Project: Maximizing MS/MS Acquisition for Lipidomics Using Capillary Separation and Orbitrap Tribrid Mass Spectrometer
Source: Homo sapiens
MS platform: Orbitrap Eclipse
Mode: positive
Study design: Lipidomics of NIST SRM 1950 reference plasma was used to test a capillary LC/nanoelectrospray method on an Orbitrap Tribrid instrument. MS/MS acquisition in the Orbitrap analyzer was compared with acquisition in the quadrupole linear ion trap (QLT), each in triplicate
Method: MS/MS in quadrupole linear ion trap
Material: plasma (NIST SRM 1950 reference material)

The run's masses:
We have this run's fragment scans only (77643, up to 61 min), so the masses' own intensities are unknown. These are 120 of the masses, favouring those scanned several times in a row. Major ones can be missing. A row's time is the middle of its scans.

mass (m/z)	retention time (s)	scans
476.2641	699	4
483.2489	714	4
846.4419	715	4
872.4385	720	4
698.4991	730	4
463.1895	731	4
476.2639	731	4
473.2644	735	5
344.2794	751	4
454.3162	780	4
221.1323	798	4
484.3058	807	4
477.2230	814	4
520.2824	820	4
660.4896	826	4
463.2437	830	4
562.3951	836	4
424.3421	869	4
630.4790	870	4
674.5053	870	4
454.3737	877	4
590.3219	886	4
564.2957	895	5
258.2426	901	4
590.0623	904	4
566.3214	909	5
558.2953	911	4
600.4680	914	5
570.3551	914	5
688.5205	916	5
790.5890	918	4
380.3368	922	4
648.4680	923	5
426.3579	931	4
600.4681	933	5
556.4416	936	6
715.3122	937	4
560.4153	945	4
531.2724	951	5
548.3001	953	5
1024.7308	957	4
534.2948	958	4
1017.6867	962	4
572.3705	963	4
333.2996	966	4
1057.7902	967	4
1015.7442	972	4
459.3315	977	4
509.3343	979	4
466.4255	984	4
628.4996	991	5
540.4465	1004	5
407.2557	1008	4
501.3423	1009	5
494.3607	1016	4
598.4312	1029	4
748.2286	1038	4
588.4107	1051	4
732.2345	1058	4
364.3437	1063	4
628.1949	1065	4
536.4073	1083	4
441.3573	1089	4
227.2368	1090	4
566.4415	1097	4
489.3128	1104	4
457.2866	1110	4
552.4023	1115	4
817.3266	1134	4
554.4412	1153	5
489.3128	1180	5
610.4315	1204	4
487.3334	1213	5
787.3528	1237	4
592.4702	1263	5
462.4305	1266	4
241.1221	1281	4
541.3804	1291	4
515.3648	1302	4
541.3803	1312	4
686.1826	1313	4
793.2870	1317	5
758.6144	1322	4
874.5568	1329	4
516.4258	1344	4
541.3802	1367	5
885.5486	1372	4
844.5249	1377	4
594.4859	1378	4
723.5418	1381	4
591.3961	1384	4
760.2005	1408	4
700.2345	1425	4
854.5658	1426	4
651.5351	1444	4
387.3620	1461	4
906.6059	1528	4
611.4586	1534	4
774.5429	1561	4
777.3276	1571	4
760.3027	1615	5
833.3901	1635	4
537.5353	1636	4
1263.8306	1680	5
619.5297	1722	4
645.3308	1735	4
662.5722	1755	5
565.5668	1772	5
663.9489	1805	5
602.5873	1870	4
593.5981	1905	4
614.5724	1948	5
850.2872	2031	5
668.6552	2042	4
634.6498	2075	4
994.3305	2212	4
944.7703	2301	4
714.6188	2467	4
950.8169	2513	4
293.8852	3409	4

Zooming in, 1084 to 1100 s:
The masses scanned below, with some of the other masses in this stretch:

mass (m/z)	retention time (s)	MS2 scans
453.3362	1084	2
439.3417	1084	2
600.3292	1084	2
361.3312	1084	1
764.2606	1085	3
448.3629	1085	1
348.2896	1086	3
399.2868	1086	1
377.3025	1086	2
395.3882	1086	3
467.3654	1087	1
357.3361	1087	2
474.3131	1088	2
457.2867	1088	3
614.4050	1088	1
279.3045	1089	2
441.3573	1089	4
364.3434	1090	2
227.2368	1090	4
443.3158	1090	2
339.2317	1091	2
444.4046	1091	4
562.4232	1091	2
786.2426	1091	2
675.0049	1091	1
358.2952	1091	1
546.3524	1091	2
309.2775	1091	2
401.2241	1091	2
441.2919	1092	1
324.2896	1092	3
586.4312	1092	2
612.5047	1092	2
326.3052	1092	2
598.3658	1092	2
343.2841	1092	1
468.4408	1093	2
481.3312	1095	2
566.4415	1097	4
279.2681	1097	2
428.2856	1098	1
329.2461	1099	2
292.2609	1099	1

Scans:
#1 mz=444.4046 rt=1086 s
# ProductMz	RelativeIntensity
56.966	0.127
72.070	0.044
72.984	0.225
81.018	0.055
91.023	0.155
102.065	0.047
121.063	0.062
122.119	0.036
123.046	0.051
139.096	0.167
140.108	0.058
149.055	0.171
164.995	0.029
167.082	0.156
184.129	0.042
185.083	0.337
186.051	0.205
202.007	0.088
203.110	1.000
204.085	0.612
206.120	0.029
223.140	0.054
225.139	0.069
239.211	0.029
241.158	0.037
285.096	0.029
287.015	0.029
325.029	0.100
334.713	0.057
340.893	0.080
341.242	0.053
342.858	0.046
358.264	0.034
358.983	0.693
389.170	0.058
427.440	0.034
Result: Tentative composition C26H54NO4+. Some main peaks are unassigned, so the spectrum may be mixed.

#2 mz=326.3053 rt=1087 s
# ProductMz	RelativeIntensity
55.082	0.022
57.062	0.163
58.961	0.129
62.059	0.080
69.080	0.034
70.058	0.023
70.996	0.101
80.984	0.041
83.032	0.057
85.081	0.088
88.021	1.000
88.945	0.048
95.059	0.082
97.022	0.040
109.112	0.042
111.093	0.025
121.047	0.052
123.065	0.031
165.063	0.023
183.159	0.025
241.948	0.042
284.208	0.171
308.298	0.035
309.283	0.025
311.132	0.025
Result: The ion is C20H40NO2+. Some main peaks are unassigned, so the spectrum may be mixed.

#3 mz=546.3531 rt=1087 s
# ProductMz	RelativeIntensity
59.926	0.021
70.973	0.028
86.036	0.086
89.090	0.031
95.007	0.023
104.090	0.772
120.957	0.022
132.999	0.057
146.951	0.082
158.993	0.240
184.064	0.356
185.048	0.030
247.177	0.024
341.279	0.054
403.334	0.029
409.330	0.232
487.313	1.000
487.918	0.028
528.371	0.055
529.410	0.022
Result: Tentative composition C26H54NNaO7P+. Estimated probability 0.85. Likely class: Glycerophospholipids.
Peaks: 487.313 = C24H49NaO6P+ loss of C2H5NO; 409.330 = C25H45O4+

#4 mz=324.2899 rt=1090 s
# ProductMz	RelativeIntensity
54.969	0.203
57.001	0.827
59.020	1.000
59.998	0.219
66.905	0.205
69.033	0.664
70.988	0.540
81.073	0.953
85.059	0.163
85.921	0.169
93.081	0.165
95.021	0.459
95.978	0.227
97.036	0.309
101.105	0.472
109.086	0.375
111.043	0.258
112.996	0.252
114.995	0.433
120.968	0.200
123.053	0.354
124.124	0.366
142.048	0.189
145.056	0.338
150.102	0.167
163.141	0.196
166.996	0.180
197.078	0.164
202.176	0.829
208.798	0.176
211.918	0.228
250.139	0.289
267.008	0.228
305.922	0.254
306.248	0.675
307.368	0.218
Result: Tentative composition C20H38NO2+.

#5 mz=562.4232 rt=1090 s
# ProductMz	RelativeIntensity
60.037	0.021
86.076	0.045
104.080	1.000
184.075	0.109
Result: Tentative composition C30H61NO6P+. Some main peaks are unassigned, so the spectrum may be mixed.

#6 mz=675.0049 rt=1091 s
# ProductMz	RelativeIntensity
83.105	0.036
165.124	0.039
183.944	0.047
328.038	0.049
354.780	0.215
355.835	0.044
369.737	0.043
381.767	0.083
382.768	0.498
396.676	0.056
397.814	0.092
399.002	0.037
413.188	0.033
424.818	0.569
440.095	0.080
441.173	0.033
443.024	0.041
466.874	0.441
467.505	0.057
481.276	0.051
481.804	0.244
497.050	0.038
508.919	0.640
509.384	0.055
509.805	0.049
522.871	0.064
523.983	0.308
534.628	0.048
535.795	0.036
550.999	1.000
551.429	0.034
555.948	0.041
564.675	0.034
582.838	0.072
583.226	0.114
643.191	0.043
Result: Reads as inorganic or metal-containing ion. Estimated probability 0.65.

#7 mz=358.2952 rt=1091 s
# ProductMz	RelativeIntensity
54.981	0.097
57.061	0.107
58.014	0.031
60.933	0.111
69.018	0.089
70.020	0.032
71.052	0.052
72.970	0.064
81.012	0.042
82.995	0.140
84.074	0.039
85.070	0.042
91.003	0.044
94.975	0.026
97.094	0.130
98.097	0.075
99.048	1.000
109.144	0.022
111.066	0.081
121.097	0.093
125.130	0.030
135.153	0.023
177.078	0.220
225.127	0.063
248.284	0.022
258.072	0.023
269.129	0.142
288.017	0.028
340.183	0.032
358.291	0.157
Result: Tentative composition C20H40NO4+. Some main peaks are unassigned, so the spectrum may be mixed.

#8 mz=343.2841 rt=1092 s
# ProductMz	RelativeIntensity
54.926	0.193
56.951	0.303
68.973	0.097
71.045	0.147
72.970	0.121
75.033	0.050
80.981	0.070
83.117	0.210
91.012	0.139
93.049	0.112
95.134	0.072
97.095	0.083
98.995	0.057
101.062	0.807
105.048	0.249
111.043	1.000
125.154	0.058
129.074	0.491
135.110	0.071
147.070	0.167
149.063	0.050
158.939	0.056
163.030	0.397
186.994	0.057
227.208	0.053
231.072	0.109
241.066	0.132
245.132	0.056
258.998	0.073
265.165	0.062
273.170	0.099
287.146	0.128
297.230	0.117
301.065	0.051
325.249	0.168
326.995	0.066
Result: Tentative composition C20H39O4+. Some main peaks are unassigned, so the spectrum may be mixed.

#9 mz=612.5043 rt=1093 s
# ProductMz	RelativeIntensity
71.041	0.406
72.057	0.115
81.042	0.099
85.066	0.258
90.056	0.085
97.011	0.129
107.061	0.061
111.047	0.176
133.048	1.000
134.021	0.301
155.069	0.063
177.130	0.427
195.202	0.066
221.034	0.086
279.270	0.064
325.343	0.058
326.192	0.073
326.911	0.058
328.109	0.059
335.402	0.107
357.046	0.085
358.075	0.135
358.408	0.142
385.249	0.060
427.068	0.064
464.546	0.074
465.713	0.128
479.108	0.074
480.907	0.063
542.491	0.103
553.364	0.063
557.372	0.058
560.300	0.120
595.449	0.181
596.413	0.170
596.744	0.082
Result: The ion is C32H70NO9+. A better scan would help confirm this. Some main peaks are unassigned, so the spectrum may be mixed.

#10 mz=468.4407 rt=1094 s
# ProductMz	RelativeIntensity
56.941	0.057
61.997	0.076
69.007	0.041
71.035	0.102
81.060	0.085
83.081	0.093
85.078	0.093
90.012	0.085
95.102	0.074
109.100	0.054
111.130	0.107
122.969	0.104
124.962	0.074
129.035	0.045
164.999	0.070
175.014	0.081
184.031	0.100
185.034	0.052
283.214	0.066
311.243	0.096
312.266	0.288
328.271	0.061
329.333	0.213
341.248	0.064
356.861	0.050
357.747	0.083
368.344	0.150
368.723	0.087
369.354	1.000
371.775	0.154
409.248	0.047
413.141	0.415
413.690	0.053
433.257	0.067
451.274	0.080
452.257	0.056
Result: The ion is C29H58NO3+. A better scan would help confirm this.

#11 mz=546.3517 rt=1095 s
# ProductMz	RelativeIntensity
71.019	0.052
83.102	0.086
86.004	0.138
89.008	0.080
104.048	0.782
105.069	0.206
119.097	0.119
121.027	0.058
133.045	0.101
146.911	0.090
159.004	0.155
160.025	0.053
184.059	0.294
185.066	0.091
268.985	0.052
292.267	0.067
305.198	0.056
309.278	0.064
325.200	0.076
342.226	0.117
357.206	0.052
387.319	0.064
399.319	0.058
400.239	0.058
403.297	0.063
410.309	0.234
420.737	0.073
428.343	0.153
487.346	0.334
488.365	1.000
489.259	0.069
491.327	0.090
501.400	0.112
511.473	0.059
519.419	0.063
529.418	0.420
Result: Tentative composition C26H54NNaO7P+. A better scan would help confirm this.

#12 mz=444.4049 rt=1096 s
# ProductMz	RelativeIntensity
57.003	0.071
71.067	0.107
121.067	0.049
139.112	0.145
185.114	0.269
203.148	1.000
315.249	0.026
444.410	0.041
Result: The ion is C26H54NO4+. A better scan would help confirm this. Some main peaks are unassigned, so the spectrum may be mixed.

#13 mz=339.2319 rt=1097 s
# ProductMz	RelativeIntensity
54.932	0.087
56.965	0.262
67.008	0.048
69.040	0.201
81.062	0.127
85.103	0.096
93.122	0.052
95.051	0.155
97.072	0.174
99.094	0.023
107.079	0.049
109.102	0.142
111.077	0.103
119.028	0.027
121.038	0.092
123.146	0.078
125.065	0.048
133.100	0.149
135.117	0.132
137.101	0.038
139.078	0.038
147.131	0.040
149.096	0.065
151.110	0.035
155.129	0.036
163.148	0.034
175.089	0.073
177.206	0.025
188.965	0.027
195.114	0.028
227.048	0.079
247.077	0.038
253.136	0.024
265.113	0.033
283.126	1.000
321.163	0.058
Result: No confident match or formula.

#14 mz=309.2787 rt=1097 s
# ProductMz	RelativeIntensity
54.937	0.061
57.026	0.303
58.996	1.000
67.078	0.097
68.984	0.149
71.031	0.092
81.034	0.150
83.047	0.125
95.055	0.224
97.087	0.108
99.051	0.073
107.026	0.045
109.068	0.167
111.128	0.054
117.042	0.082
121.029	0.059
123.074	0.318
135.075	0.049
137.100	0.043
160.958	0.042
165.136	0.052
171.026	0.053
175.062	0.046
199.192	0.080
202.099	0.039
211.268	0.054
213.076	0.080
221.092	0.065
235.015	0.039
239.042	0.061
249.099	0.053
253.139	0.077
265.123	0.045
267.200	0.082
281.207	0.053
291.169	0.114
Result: Tentative composition C20H37O2+. This ion alone may not settle the call.

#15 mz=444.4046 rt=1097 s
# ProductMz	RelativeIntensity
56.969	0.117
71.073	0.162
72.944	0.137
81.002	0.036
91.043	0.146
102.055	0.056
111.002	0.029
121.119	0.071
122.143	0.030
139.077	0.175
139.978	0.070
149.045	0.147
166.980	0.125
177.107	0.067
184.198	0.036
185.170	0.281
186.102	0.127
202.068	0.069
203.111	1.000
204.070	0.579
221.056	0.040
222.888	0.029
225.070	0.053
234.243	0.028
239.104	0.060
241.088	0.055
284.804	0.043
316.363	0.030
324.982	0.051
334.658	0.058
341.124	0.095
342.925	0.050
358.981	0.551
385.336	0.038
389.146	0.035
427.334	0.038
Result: The ion is C26H54NO4+. A better scan would help confirm this. Some main peaks are unassigned, so the spectrum may be mixed.

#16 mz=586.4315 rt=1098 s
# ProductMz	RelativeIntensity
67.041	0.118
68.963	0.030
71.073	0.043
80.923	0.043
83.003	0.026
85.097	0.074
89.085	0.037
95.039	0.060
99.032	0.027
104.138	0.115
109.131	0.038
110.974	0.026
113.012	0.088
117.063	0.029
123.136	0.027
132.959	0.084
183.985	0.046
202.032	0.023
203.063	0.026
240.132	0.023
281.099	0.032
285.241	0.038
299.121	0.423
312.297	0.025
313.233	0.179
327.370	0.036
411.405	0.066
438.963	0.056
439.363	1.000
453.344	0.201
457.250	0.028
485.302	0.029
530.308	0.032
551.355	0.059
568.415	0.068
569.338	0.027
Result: Tentative composition C32H60NO8+. Estimated probability 0.70.
Peaks: 453.344 = C26H47NO5+•

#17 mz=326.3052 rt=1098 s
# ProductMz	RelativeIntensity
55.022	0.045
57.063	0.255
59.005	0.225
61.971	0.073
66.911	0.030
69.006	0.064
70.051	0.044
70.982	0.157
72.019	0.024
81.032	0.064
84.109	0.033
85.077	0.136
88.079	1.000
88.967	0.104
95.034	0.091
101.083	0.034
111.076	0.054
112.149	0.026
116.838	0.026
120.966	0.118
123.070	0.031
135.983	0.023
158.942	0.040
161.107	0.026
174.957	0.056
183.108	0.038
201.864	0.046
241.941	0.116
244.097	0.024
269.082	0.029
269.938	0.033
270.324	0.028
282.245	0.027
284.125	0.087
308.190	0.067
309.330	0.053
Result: Tentative composition C20H40NO2+. Some main peaks are unassigned, so the spectrum may be mixed.

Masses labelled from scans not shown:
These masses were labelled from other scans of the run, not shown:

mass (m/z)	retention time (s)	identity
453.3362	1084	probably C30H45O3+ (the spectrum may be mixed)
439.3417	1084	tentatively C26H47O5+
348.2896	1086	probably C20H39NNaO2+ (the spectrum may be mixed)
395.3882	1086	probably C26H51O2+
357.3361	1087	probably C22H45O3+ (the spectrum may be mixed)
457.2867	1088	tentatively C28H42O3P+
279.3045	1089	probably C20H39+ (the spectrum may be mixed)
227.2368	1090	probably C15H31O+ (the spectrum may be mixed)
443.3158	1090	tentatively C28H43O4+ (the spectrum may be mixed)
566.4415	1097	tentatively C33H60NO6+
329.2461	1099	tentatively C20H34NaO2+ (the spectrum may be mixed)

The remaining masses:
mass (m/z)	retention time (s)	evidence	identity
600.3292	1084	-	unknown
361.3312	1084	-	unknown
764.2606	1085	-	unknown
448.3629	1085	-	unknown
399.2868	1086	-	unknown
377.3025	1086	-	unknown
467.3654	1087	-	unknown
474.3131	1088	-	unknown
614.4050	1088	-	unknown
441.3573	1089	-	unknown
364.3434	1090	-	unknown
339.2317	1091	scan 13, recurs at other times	unknown (perhaps background, or a peak's tail)
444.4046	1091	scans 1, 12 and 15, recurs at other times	tentatively C26H54NO4+ (the spectrum may be mixed) (perhaps background, or a peak's tail)
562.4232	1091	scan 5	tentatively C30H61NO6P+ (the spectrum may be mixed)
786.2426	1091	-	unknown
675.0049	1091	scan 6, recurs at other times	probably an inorganic or metal-containing ion (perhaps background, or a peak's tail)
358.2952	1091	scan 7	tentatively C20H40NO4+ (the spectrum may be mixed)
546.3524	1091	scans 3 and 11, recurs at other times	tentatively C26H54NNaO7P+ (perhaps background, or a peak's tail)
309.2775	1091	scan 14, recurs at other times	tentatively C20H37O2+ (perhaps background, or a peak's tail)
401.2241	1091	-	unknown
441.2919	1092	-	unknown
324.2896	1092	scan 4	tentatively C20H38NO2+
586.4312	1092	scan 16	tentatively C32H60NO8+
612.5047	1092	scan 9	probably C32H70NO9+ (the spectrum may be mixed)
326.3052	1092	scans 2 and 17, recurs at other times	probably C20H40NO2+ (the spectrum may be mixed) (perhaps background, or a peak's tail)
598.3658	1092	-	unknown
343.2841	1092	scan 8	tentatively C20H39O4+ (the spectrum may be mixed)
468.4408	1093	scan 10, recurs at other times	probably C29H58NO3+ (perhaps background, or a peak's tail)
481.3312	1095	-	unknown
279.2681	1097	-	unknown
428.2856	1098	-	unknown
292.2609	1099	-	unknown